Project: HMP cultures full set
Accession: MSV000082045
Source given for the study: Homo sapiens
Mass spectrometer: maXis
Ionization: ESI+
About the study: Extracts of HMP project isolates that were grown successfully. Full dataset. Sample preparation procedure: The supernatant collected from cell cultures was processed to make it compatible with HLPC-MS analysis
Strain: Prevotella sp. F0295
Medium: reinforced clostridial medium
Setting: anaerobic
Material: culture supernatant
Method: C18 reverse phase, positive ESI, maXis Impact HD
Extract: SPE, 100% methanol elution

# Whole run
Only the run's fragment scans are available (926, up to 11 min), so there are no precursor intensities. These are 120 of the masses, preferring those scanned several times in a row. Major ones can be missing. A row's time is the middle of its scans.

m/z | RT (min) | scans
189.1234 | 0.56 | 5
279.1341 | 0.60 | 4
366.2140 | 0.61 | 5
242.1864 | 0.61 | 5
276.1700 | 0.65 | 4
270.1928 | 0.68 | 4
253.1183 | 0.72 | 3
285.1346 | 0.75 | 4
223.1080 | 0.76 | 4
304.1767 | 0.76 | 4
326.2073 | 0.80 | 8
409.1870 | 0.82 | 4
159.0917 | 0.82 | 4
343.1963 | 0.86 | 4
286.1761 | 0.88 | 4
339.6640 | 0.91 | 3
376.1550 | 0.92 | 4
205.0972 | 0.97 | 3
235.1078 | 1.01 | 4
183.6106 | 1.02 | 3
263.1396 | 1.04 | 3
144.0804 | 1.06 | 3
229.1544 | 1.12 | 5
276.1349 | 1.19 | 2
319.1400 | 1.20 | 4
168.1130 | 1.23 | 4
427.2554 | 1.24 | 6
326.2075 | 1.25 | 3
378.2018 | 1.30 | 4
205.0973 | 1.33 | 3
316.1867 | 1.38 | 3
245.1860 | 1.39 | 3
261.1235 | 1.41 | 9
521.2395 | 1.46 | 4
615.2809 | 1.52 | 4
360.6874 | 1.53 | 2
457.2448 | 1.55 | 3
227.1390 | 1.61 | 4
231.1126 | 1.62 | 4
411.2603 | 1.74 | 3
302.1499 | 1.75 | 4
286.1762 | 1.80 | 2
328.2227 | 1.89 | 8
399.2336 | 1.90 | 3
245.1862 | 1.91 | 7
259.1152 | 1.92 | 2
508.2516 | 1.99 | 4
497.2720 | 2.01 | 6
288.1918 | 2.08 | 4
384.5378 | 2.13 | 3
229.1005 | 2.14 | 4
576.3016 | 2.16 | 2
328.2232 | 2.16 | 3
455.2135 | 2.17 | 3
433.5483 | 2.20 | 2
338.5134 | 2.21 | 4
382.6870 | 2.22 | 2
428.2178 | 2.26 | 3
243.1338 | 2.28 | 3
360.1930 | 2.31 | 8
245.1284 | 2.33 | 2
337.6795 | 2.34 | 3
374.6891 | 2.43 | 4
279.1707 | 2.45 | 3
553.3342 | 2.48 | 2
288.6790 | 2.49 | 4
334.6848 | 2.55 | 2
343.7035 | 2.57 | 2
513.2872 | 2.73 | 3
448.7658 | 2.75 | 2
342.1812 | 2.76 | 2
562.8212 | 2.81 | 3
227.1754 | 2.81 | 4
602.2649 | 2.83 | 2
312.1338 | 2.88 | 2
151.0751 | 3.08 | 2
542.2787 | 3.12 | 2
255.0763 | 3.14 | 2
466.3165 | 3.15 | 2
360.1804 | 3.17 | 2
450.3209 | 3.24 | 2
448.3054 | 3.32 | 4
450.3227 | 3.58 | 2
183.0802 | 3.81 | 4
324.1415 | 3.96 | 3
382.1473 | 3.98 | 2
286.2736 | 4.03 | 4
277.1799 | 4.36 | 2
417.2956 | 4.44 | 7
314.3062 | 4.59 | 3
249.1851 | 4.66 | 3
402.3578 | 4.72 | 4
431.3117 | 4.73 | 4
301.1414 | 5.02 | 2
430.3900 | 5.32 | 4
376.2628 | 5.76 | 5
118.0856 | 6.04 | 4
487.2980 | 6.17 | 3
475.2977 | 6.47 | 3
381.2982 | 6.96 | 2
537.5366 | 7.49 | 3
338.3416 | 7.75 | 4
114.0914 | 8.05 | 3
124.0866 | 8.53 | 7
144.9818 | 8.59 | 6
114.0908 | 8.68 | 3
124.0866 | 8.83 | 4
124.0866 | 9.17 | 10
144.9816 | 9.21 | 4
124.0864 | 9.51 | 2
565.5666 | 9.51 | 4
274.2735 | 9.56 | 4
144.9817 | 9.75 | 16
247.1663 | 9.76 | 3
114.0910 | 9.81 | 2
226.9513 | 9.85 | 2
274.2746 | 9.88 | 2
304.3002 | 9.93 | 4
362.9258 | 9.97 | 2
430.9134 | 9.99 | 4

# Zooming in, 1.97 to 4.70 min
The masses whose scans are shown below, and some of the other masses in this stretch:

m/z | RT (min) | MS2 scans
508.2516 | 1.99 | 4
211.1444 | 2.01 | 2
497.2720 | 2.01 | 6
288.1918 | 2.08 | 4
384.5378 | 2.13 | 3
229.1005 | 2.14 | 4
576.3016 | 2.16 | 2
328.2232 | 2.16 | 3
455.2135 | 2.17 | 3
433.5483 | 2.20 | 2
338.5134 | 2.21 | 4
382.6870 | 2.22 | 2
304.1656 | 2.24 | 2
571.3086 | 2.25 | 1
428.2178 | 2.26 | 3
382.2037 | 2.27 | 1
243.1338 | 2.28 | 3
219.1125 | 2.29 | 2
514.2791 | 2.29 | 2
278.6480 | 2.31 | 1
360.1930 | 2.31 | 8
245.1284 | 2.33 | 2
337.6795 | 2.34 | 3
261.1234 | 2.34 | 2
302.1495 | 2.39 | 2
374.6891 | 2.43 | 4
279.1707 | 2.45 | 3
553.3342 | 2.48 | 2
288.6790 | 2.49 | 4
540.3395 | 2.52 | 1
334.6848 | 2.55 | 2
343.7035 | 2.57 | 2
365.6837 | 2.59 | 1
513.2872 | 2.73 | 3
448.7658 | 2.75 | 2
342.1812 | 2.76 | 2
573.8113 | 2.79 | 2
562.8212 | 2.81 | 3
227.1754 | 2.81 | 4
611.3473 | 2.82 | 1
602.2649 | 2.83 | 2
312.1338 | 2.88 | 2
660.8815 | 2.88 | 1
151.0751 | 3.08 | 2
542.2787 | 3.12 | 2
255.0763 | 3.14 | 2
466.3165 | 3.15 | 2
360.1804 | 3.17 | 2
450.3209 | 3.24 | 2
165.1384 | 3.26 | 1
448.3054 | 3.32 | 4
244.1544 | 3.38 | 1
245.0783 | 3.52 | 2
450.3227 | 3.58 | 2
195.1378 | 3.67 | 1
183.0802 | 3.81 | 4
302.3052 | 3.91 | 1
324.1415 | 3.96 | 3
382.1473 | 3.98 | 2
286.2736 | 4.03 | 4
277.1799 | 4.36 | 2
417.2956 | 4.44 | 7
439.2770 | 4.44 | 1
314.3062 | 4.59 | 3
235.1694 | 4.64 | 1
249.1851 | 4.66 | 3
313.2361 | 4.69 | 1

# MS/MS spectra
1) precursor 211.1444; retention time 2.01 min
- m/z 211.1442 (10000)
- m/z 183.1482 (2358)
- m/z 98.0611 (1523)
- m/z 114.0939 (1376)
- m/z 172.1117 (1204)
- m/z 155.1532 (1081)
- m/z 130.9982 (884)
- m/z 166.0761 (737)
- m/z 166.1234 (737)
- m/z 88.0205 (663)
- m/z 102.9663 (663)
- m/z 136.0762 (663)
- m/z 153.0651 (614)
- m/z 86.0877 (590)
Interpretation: [M+H]+ of C11H18N2O2; a weak lead is Cyclo(proline-leucine), CC(C)CC1NC(=O)C2CCCN2C1=O or something close to it.

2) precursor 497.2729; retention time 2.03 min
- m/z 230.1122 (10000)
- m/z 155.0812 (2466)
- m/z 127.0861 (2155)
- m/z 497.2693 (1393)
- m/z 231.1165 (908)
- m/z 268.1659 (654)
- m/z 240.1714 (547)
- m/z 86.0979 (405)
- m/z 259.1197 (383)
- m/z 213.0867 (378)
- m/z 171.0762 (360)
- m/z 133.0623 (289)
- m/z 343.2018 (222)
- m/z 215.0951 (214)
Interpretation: [M+H]+ of C22H36N6O7; a weak lead is CCC(C)C(NC(=O)C1CCCN1C(=O)CN)C(=O)N1CCCC1C(=O)NC(CC(N)=O)C(=O)O or something close to it. Class: Polypeptides.
Assigned peaks:
  497.2693 C22H37N6O7+ precursor
  268.1659 C13H22N3O3+
  230.1122 C9H16N3O4+
  155.0812 C7H11N2O2+
  127.0861 C6H11N2O+

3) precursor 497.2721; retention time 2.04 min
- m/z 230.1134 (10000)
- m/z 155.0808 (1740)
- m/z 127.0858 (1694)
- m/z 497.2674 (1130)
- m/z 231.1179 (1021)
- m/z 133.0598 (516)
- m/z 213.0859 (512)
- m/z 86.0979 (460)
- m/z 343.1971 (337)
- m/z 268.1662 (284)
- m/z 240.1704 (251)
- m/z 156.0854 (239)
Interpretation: [M+H]+ of C22H36N6O7; a weak lead is CCC(C)C(NC(=O)C1CCCN1C(=O)CN)C(=O)N1CCCC1C(=O)NC(CC(N)=O)C(=O)O or something close to it. Class: Polypeptides.
Assigned peaks:
  497.2674 C22H37N6O7+ precursor
  230.1134 C9H16N3O4+
  213.0859 C9H13N2O4+
  155.0808 C7H11N2O2+
  133.0598 C4H9N2O3+
  127.0858 C6H11N2O+

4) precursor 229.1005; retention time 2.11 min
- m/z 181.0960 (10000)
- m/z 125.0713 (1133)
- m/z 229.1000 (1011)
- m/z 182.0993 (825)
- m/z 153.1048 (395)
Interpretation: [M+H]+ of C10H16N2O2S; a weak lead is cyclo(methionylpropyl), CSCCC1NC(=O)C2CCCN2C1=O or something close to it.
Assigned peaks:
  229.1000 C10H17N2O2S+ precursor
  181.0960 C9H13N2O2+ (loss of CH4S)
  125.0713 C6H9N2O+

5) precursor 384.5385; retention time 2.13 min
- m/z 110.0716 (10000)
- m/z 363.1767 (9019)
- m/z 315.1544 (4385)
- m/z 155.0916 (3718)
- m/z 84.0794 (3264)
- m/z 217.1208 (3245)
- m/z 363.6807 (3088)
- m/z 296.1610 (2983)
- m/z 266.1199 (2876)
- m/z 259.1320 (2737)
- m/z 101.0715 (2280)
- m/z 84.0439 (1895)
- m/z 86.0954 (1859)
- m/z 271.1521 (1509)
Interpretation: By mass alone: 101.0715 C4H9N2O+, 86.0954 C5H12N+, 84.0794 C5H10N+, 84.0439 C4H6NO+. Commonly read as 86.0954 (leucine or isoleucine immonium), 84.0794 (lysine or pipecolate immonium), 84.0439 (glutamate or glutamine fragment), though other structures fit. No confident formula. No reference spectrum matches.

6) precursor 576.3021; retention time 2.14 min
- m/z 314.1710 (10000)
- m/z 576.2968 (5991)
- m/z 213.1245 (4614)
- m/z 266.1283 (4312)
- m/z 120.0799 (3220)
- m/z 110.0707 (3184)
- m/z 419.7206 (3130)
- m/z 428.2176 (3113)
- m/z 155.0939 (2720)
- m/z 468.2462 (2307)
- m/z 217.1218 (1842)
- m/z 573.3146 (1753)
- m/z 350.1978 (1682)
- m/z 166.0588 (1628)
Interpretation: Tentative composition C28H42N5O8+. This scan alone may not settle the call.
Assigned peaks:
  576.2968 C28H42N5O8+ precursor
  428.2176 C23H30N3O5+
  314.1710 C14H24N3O5+
  266.1283 C16H16N3O+
  217.1218 C14H17O2+
  213.1245 C13H15N3+•
  120.0799 C8H10N+
  110.0707 C5H8N3+

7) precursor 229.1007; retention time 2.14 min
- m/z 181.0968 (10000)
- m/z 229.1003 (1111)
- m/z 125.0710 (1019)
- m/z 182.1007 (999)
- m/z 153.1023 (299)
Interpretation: [M+H]+ of C10H16N2O2S; a weak lead is cyclo(methionylpropyl), CSCCC1NC(=O)C2CCCN2C1=O or something close to it.
Assigned peaks:
  229.1003 C10H17N2O2S+ precursor
  181.0968 C9H13N2O2+ (loss of CH4S)
  125.0710 C6H9N2O+

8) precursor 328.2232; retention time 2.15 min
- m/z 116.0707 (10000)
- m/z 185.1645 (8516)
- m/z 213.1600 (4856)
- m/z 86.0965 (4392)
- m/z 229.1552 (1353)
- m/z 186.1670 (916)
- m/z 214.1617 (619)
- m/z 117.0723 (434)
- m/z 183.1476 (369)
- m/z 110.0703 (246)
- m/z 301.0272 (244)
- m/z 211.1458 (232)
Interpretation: Likely formula C16H29N3O4 ([M+H]+, ion C16H30N3O4+).
Assigned peaks:
  229.1552 C11H21N2O3+ (loss of C5H9NO)
  213.1600 C11H21N2O2+
  185.1645 C10H21N2O+
  116.0707 C5H10NO2+
  86.0965 C5H12N+
Ranked candidates for C16H29N3O4 [M+H]+:
  10% Ile-Val-Pro, CCC(C)C(N)C(=O)NC(C(=O)N1CCCC1C(=O)O)C(C)C
  8% Val-Ile-Pro, CCC(C)C(NC(=O)C(N)C(C)C)C(=O)N1CCCC1C(=O)O
  6% Leu-Val-Pro, CC(C)CC(N)C(=O)NC(C(=O)N1CCCC1C(=O)O)C(C)C
  4% Val-Leu-Pro, CC(C)CC(NC(=O)C(N)C(C)C)C(=O)N1CCCC1C(=O)O
  72% not listed

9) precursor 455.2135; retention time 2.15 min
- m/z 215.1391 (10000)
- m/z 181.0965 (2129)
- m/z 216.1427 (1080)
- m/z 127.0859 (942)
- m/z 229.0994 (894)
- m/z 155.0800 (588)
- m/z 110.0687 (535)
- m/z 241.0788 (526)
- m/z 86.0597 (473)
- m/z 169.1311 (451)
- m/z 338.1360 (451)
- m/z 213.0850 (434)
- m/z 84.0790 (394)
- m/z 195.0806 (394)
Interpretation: Tentative composition C20H31N4O8+.
Assigned peaks:
  229.0994 C18H13+
  215.1391 C10H19N2O3+
  213.0850 C9H13N2O4+
  181.0965 C9H13N2O2+
  155.0800 C7H11N2O2+
  127.0859 C6H11N2O+
  86.0597 C4H8NO+

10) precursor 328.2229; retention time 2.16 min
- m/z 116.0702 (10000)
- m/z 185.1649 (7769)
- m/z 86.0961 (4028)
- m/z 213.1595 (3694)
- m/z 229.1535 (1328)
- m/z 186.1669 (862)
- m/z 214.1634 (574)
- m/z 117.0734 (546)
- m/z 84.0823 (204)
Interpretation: Likely formula C16H29N3O4 ([M+H]+, ion C16H30N3O4+). Class: Carboxylic acids and derivatives.
Assigned peaks:
  229.1535 C11H21N2O3+ (loss of C5H9NO)
  213.1595 C11H21N2O2+
  185.1649 C10H21N2O+
  116.0702 C5H10NO2+
  86.0961 C5H12N+
Ranked candidates for C16H29N3O4 [M+H]+:
  29% Val-Leu-Pro, CC(C)CC(NC(=O)C(N)C(C)C)C(=O)N1CCCC1C(=O)O
  14% Val-Ile-Pro, CCC(C)C(NC(=O)C(N)C(C)C)C(=O)N1CCCC1C(=O)O
  6% Ile-Val-Pro, CCC(C)C(N)C(=O)NC(C(=O)N1CCCC1C(=O)O)C(C)C
  5% Leu-Val-Pro, CC(C)CC(N)C(=O)NC(C(=O)N1CCCC1C(=O)O)C(C)C
  46% not listed

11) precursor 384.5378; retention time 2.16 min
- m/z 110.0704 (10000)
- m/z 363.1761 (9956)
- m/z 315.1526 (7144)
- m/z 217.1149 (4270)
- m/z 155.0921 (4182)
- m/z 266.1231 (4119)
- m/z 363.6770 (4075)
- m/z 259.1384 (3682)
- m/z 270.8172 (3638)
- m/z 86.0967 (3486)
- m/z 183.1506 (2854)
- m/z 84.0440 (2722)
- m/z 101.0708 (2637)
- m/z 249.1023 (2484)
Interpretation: By mass alone: 101.0708 C4H9N2O+, 86.0967 C5H12N+, 84.0440 C4H6NO+. Commonly read as 86.0967 (leucine or isoleucine immonium), 84.0440 (glutamate or glutamine fragment), though other structures fit. No confident formula. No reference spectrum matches.

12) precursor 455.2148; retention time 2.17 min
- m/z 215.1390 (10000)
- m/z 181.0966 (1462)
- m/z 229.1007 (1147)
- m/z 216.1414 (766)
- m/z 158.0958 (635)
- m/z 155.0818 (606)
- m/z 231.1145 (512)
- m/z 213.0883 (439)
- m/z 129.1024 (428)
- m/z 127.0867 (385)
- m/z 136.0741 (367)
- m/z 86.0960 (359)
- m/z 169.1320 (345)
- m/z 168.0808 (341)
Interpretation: Tentative composition C20H31N4O8+.
Assigned peaks:
  231.1145 C18H15+
  215.1390 C10H19N2O3+
  181.0966 C9H13N2O2+
  158.0958 C11H12N+
  155.0818 C7H11N2O2+
  129.1024 C6H13N2O+

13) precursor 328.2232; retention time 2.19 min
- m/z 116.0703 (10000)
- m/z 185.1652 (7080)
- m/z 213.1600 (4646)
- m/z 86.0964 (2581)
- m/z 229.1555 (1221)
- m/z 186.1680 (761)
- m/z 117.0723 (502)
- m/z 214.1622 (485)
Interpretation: Likely formula C16H29N3O4 ([M+H]+, ion C16H30N3O4+). Class: Carboxylic acids and derivatives.
Assigned peaks:
  229.1555 C11H21N2O3+ (loss of C5H9NO)
  213.1600 C11H21N2O2+
  185.1652 C10H21N2O+
  116.0703 C5H10NO2+
  86.0964 C5H12N+
Ranked candidates for C16H29N3O4 [M+H]+:
  29% Val-Leu-Pro, CC(C)CC(NC(=O)C(N)C(C)C)C(=O)N1CCCC1C(=O)O
  14% Val-Ile-Pro, CCC(C)C(NC(=O)C(N)C(C)C)C(=O)N1CCCC1C(=O)O
  6% Ile-Val-Pro, CCC(C)C(N)C(=O)NC(C(=O)N1CCCC1C(=O)O)C(C)C
  5% Leu-Val-Pro, CC(C)CC(N)C(=O)NC(C(=O)N1CCCC1C(=O)O)C(C)C
  46% not listed

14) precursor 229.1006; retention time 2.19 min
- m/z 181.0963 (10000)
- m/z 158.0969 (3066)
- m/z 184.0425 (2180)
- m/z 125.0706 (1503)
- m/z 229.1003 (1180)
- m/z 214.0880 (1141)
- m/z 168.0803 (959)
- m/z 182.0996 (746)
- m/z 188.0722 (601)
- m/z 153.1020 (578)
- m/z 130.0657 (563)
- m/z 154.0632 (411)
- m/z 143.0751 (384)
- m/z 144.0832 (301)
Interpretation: [M+H]+ of C10H16N2O2S; a weak lead is cyclo(methionylpropyl), CSCCC1NC(=O)C2CCCN2C1=O or something close to it. Class: Carboxylic acids and derivatives.
Assigned peaks:
  229.1003 C10H17N2O2S+ precursor
  188.0722 C8H14NO2S+ (loss of C2H3N)
  184.0425 C8H10NO2S+ (loss of C2H7N)
  181.0963 C9H13N2O2+ (loss of CH4S)
  153.1020 C8H13N2O+ (loss of C2H4OS)
  130.0657 C9H8N+
  125.0706 C6H9N2O+

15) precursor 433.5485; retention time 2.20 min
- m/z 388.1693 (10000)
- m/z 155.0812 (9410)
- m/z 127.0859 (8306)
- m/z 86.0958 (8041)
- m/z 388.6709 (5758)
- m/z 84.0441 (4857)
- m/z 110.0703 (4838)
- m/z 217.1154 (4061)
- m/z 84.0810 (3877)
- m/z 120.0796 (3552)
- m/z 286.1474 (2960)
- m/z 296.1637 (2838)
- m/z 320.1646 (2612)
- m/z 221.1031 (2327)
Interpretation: By mass alone: 86.0958 C5H12N+, 84.0810 C5H10N+, 84.0441 C4H6NO+. Commonly read as 86.0958 (leucine or isoleucine immonium), 84.0810 (lysine or pipecolate immonium), 84.0441 (glutamate or glutamine fragment), though other structures fit. No confident formula. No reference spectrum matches.

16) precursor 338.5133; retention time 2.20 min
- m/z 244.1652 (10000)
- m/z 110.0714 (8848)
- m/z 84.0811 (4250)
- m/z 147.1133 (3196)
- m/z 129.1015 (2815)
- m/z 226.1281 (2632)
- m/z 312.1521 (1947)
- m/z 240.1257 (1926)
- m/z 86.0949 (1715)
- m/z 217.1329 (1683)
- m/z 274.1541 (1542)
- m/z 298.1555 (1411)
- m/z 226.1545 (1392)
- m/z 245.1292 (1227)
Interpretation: By mass alone: 84.0811 C5H10N+. Commonly read as 84.0811 (lysine or pipecolate immonium), though other structures fit. No confident formula. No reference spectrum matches.

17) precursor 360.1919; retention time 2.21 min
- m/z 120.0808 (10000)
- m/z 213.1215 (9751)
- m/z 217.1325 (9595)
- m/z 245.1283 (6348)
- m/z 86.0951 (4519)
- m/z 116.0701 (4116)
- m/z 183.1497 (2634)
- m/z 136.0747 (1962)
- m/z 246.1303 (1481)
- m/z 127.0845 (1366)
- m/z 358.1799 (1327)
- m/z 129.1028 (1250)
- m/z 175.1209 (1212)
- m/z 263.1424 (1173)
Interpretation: Likely formula C19H25N3O4 ([M+H]+, ion C19H26N3O4+). Class: Polypeptides.
Assigned peaks:
  263.1424 C17H17N3+•
  245.1283 C14H17N2O2+
  217.1325 C13H17N2O+
  213.1215 C10H17N2O3+
  183.1497 C10H19N2O+
  136.0747 C8H10NO+
  129.1028 C6H13N2O+
  120.0808 C8H10N+
  116.0701 C5H10NO2+
  86.0951 C5H12N+
Ranked candidates for C19H25N3O4 [M+H]+:
  44% Phe-Pro-Pro, NC(Cc1ccccc1)C(=O)N1CCCC1C(=O)N1CCCC1C(=O)O
  13% Pro-Phe-Pro, O=C(NC(Cc1ccccc1)C(=O)N1CCCC1C(=O)O)C1CCCN1
  43% not listed

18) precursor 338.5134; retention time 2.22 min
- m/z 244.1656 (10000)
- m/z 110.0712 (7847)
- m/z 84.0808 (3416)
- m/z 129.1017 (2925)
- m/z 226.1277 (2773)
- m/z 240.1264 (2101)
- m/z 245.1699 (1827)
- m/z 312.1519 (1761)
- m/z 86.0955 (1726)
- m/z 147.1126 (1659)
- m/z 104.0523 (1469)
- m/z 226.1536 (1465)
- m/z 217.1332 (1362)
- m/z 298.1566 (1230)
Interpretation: By mass alone: 86.0955 C5H12N+, 84.0808 C5H10N+. Commonly read as 86.0955 (leucine or isoleucine immonium), 84.0808 (lysine or pipecolate immonium), though other structures fit. No confident formula. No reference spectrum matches.

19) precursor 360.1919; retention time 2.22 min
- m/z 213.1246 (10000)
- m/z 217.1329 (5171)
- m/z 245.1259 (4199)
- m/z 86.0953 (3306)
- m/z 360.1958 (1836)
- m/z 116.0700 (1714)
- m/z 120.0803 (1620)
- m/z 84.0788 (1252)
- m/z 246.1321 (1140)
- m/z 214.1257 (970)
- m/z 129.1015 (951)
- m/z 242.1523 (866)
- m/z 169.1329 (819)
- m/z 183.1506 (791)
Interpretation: Likely formula C19H25N3O4 ([M+H]+, ion C19H26N3O4+).
Assigned peaks:
  245.1259 C14H17N2O2+
  242.1523 C16H20NO+
  217.1329 C13H17N2O+
  213.1246 C13H15N3+•
  169.1329 C9H17N2O+
  129.1015 C6H13N2O+
  120.0803 C8H10N+
  116.0700 C5H10NO2+
  86.0953 C5H12N+
Ranked candidates for C19H25N3O4 [M+H]+:
  38% Phe-Pro-Pro, NC(Cc1ccccc1)C(=O)N1CCCC1C(=O)N1CCCC1C(=O)O
  13% Pro-Phe-Pro, O=C(NC(Cc1ccccc1)C(=O)N1CCCC1C(=O)O)C1CCCN1
  3% O=C(O)C1CCCN1C(=O)CCC(=O)N1CCN(c2ccccc2)CC1
  46% not listed

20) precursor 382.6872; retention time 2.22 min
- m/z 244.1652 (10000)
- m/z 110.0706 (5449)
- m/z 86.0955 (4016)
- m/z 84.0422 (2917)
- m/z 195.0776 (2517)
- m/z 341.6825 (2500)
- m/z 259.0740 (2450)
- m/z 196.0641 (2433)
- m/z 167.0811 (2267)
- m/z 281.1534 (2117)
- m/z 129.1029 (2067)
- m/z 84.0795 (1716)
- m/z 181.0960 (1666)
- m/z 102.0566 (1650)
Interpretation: By mass alone: 129.1029 C6H13N2O+, 86.0955 C5H12N+, 84.0795 C5H10N+. Commonly read as 86.0955 (leucine or isoleucine immonium), 84.0795 (lysine or pipecolate immonium), though other structures fit. No confident formula. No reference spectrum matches.

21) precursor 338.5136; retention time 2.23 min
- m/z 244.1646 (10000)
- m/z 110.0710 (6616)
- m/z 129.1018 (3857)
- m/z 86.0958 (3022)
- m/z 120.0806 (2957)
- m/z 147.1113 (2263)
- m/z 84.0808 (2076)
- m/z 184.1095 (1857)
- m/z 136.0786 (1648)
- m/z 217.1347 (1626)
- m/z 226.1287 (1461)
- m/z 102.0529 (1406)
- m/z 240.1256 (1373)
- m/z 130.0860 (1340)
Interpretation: By mass alone: 120.0806 C8H10N+, 86.0958 C5H12N+, 84.0808 C5H10N+. Commonly read as 120.0806 (phenylalanine immonium), 86.0958 (leucine or isoleucine immonium), 84.0808 (lysine or pipecolate immonium), though other structures fit. No confident formula. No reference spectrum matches.

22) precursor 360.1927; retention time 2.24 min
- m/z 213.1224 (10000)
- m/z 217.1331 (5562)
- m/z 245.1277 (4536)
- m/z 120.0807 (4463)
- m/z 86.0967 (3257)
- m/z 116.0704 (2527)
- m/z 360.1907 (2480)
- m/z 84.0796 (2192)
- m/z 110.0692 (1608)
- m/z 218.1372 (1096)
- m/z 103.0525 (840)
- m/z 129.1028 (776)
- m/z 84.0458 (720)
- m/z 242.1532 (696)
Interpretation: [M+H]+ of C19H25N3O4; a weak lead is Phe-Pro-Pro, NC(Cc1ccccc1)C(=O)N1CCCC1C(=O)N1CCCC1C(=O)O or something close to it. Class: Polypeptides.
Assigned peaks:
  360.1907 C19H26N3O4+ precursor
  245.1277 C14H17N2O2+
  242.1532 C16H20NO+
  217.1331 C13H17N2O+
  213.1224 C10H17N2O3+
  129.1028 C6H13N2O+
  120.0807 C8H10N+
  116.0704 C5H10NO2+
  86.0967 C5H12N+
  84.0796 C5H10N+

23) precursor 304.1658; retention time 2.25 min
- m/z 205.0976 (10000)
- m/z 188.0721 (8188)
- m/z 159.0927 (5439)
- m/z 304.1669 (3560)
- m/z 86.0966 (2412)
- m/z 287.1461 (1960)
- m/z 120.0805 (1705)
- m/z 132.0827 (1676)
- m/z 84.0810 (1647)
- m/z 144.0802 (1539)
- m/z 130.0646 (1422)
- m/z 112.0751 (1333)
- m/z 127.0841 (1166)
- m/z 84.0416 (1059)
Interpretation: [M+H]+ of C16H21N3O3; a weak lead is Val-trp, CC(C)C(N)C(=O)NC(Cc1c[nH]c2ccccc12)C(=O)O or something close to it.
Assigned peaks:
  304.1669 C16H22N3O3+ precursor
  205.0976 C11H13N2O2+ (loss of C5H9NO)
  144.0802 C10H10N+
  130.0646 C9H8N+
  120.0805 C8H10N+
  112.0751 C6H10NO+
  86.0966 C5H12N+
  84.0810 C5H10N+

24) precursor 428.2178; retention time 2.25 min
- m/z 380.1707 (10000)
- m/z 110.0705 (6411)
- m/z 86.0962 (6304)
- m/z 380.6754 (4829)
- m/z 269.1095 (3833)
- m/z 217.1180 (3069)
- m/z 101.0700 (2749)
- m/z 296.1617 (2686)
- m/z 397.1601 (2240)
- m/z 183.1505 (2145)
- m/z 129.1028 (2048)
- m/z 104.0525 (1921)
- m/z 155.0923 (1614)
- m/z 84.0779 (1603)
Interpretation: By mass alone: 129.1028 C6H13N2O+, 101.0700 C4H9N2O+, 86.0962 C5H12N+. Commonly read as 86.0962 (leucine or isoleucine immonium), though other structures fit. No confident formula. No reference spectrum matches.

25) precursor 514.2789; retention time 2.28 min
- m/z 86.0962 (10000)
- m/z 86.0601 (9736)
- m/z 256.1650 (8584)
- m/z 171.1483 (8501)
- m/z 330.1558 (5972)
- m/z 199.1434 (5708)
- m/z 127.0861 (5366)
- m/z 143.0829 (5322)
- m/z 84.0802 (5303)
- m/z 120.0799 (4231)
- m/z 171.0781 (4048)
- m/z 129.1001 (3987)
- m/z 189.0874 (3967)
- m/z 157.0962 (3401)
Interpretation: By mass alone: 86.0962 C5H12N+, 86.0601 C4H8NO+, 84.0802 C5H10N+. Commonly read as 86.0962 (leucine or isoleucine immonium), 84.0802 (lysine or pipecolate immonium), though other structures fit. No confident formula. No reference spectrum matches.

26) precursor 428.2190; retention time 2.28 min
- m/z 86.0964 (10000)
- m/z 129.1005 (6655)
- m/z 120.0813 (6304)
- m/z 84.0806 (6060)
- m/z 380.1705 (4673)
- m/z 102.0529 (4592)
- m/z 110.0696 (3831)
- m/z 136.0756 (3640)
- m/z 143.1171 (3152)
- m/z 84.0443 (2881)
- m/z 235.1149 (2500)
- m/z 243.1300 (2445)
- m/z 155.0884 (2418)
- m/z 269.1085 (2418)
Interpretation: By mass alone: 120.0813 C8H10N+, 86.0964 C5H12N+, 84.0806 C5H10N+, 84.0443 C4H6NO+. Commonly read as 120.0813 (phenylalanine immonium), 86.0964 (leucine or isoleucine immonium), 84.0806 (lysine or pipecolate immonium), though other structures fit. No confident formula. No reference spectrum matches.

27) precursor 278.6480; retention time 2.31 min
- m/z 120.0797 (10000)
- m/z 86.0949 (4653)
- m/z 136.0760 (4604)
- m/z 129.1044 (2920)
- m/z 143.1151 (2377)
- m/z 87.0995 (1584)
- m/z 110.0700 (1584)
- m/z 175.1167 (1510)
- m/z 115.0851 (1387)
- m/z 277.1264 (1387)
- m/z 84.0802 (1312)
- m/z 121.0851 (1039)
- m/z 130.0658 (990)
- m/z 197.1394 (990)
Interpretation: No confident formula. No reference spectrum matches.

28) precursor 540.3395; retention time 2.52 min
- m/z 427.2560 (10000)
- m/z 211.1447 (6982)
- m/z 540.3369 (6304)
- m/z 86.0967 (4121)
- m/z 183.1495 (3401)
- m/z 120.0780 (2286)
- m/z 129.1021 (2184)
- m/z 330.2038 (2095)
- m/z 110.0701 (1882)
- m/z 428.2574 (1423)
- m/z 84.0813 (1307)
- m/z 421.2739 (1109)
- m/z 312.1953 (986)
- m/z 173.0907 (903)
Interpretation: Likely formula C26H45N5O7 ([M+H]+, ion C26H46N5O7+).
Assigned peaks:
  540.3369 C26H46N5O7+ precursor
  211.1447 C11H19N2O2+
  183.1495 C10H19N2O+
  173.0907 C7H13N2O3+
  129.1021 C6H13N2O+
  110.0701 C5H8N3+
  86.0967 C5H12N+
  84.0813 C5H10N+
Ranked candidates for C26H45N5O7 [M+H]+:
  15% CCC(C)C(N)C(=O)N1CCCC1C(=O)N1CCCC1C(=O)NC(CC(C)C)C(=O)NC(C(=O)O)C(C)O
  11% CCC(C)C(N)C(=O)N1CCCC1C(=O)N1CCCC1C(=O)NC(C(=O)NC(C(=O)O)C(C)O)C(C)CC (in silico)
  74% not listed

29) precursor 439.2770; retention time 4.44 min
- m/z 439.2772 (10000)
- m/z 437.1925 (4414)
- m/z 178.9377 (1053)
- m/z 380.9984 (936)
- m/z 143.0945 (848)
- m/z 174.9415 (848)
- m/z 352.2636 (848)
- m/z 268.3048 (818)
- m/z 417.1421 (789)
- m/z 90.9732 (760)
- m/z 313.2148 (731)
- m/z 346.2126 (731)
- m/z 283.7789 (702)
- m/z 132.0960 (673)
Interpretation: The ion is C21H40N2NaO6+. Another ion of the same compound would help confirm this.

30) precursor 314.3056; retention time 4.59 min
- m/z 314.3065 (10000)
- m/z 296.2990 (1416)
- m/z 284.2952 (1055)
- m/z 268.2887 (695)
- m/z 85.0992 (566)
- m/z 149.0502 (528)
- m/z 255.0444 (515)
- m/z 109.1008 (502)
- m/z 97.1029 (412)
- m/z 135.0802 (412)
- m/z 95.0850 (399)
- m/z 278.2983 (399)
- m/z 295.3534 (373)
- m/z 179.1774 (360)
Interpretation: Tentative composition C19H40NO2+.

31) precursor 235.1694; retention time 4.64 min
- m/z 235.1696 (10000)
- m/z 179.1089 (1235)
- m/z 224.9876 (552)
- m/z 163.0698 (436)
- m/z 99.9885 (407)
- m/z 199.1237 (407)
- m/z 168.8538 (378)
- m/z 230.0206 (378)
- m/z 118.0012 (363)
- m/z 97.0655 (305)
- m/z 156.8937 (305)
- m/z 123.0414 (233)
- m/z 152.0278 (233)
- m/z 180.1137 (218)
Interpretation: Likely formula C15H22O2 ([M+H]+, ion C15H23O2+).

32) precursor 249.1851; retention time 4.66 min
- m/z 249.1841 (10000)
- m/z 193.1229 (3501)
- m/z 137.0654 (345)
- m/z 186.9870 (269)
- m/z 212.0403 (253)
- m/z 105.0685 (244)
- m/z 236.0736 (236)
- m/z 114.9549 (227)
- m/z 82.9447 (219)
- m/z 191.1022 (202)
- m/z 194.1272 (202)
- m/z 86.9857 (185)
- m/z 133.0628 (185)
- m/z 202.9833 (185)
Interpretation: Likely formula C16H24O2 ([M+H]+, ion C16H25O2+).
Assigned peaks:
  249.1841 C16H25O2+ precursor
  193.1229 C12H17O2+ (loss of C4H8)
  105.0685 C8H9+
Ranked candidates for C16H24O2 [M+H]+:
  14% 1,3-dimethoxy-2-(3-methylbut-2-enyl)-5-propylbenzene, CCCc1cc(OC)c(CC=C(C)C)c(OC)c1
  5% 1,4-dimethoxy-2,3,5-trimethyl-6-(3-methylbut-2-enyl)benzene, COc1c(C)c(C)c(OC)c(CC=C(C)C)c1C
  4% 3',5'-Bis(tert-butyl)-4'-hydroxyacetophenone, CC(=O)c1cc(C(C)(C)C)c(O)c(C(C)(C)C)c1
  77% not listed

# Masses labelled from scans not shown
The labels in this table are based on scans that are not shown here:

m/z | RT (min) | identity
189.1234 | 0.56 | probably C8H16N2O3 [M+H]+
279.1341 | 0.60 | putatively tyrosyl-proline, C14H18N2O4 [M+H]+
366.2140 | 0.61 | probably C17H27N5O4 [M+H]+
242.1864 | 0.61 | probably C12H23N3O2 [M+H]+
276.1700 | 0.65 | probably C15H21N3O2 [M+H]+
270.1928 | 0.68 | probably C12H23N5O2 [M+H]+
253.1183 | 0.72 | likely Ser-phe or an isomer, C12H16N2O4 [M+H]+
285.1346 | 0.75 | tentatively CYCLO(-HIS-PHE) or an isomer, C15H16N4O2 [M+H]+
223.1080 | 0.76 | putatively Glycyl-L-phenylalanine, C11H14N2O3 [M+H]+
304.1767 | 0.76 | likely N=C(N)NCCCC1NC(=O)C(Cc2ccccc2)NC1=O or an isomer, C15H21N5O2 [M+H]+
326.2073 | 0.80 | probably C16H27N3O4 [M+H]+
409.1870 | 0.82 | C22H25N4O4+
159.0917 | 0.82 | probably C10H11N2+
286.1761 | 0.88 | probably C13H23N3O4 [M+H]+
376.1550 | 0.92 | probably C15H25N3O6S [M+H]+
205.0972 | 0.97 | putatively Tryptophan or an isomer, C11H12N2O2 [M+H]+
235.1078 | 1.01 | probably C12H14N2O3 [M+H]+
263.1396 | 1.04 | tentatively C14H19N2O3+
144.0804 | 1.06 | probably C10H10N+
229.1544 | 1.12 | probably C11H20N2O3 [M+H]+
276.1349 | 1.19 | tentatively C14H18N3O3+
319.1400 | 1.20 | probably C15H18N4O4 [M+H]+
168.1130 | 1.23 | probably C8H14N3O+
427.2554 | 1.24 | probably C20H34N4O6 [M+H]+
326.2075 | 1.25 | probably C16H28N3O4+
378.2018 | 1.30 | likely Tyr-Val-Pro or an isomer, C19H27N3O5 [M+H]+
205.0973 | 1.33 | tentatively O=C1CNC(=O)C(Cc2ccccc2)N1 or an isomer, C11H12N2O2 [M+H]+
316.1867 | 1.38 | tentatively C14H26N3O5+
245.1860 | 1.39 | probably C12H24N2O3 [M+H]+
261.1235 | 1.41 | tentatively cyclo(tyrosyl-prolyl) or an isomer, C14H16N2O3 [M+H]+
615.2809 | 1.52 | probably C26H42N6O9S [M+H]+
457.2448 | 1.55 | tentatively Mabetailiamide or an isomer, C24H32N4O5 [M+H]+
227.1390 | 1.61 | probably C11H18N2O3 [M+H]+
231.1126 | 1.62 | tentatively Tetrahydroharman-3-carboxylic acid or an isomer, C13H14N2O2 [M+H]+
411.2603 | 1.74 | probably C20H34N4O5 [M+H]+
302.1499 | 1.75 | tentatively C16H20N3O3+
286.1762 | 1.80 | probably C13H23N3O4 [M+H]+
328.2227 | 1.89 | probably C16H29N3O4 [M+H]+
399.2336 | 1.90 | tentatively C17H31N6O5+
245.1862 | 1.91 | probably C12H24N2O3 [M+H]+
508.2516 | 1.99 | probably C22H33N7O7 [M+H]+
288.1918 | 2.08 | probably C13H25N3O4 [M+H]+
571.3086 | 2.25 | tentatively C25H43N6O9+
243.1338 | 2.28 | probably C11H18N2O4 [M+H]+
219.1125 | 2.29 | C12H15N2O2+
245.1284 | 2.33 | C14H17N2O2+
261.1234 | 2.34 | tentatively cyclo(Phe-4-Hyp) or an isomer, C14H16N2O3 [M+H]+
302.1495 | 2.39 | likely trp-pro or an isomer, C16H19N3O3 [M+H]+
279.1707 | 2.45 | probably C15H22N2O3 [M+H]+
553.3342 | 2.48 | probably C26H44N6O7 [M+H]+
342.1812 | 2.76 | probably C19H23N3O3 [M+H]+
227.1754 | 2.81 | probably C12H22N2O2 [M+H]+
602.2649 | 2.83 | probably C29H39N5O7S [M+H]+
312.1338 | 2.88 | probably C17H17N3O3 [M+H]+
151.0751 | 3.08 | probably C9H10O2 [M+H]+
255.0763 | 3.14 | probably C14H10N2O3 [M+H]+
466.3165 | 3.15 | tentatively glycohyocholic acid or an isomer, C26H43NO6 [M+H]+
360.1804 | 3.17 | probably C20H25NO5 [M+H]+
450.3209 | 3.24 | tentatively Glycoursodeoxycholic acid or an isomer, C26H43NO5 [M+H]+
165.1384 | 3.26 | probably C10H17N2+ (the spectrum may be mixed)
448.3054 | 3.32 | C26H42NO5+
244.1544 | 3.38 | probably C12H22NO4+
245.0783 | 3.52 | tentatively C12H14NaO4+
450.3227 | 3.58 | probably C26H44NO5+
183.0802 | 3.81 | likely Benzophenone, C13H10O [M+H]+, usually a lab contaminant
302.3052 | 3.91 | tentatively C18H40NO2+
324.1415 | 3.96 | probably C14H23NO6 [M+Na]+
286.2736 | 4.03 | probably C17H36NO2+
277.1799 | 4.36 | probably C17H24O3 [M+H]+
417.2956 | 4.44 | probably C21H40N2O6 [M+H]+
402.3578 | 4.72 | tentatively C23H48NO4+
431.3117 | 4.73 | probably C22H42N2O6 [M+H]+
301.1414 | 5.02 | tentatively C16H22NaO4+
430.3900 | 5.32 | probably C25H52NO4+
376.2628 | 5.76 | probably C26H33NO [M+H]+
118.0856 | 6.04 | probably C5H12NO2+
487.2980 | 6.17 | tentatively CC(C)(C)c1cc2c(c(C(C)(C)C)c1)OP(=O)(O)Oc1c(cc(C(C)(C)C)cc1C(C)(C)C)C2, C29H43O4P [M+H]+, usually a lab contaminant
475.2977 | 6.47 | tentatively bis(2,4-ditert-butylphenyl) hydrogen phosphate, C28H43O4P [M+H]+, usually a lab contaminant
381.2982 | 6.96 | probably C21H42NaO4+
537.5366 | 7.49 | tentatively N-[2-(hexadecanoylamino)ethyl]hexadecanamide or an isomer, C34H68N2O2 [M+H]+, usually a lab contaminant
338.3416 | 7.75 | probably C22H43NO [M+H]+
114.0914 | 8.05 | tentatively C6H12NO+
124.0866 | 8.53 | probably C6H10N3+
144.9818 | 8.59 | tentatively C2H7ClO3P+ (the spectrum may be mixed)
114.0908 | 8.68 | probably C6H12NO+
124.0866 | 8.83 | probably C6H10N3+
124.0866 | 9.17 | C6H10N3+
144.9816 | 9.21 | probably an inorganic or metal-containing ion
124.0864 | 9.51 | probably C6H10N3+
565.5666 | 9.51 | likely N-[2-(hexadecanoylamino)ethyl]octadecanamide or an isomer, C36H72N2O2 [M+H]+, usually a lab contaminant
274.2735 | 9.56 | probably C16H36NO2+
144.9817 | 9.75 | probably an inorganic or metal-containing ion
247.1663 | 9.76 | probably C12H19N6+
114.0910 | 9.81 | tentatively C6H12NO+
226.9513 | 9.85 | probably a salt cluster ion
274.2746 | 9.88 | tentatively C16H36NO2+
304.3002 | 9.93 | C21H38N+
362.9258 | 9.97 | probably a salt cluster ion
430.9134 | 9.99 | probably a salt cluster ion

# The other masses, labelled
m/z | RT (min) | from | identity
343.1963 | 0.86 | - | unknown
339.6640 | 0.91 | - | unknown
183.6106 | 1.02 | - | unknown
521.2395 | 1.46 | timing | probably [2M+H]+ of the molecule that gives 261.1235 (tentatively cyclo(tyrosyl-prolyl) or an isomer)
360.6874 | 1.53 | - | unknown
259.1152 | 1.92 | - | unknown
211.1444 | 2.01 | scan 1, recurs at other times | tentatively Cyclo(proline-leucine) or an isomer, C11H18N2O2 [M+H]+ (perhaps background, or a peak's tail)
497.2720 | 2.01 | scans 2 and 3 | tentatively CCC(C)C(NC(=O)C1CCCN1C(=O)CN)C(=O)N1CCCC1C(=O)NC(CC(N)=O)C(=O)O or an isomer, C22H36N6O7 [M+H]+
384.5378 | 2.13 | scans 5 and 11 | unknown
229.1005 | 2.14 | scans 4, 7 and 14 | tentatively cyclo(methionylpropyl) or an isomer, C10H16N2O2S [M+H]+
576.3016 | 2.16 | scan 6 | tentatively C28H42N5O8+
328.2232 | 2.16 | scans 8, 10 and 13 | probably C16H29N3O4 [M+H]+
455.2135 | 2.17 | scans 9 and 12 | tentatively C20H31N4O8+
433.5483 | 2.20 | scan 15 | unknown
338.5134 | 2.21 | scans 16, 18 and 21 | unknown
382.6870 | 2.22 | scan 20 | unknown
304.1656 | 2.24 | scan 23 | tentatively Val-trp or an isomer, C16H21N3O3 [M+H]+
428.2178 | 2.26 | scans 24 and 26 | unknown
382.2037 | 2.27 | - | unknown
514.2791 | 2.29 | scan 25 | unknown
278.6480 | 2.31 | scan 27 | unknown
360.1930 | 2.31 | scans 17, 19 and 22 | tentatively Phe-Pro-Pro or an isomer, C19H25N3O4 [M+H]+
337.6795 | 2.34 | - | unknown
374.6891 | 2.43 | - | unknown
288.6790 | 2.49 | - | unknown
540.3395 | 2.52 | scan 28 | probably C26H45N5O7 [M+H]+
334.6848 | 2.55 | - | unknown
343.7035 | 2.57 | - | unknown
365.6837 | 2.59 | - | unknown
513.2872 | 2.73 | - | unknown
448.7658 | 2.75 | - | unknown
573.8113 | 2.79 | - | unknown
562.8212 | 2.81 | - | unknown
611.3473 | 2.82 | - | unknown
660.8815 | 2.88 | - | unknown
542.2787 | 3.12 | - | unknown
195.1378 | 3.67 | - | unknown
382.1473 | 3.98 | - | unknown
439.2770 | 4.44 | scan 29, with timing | probably [M+Na]+ of the molecule that gives 417.2956 (C21H40N2O6)
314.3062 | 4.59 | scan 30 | tentatively C19H40NO2+
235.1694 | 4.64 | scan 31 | probably C15H22O2 [M+H]+
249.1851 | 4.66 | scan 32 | probably C16H24O2 [M+H]+
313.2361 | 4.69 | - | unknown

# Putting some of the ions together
- At 1.41 min, 2 masses probably come from one molecule, tentatively cyclo(tyrosyl-prolyl) or an isomer (C14H16N2O3): 261.1235 [M+H]+ and 521.2395 [2M+H]+.
- At 4.44 min, 2 masses probably come from one molecule, C21H40N2O6: 417.2956 [M+H]+ and 439.2770 [M+Na]+.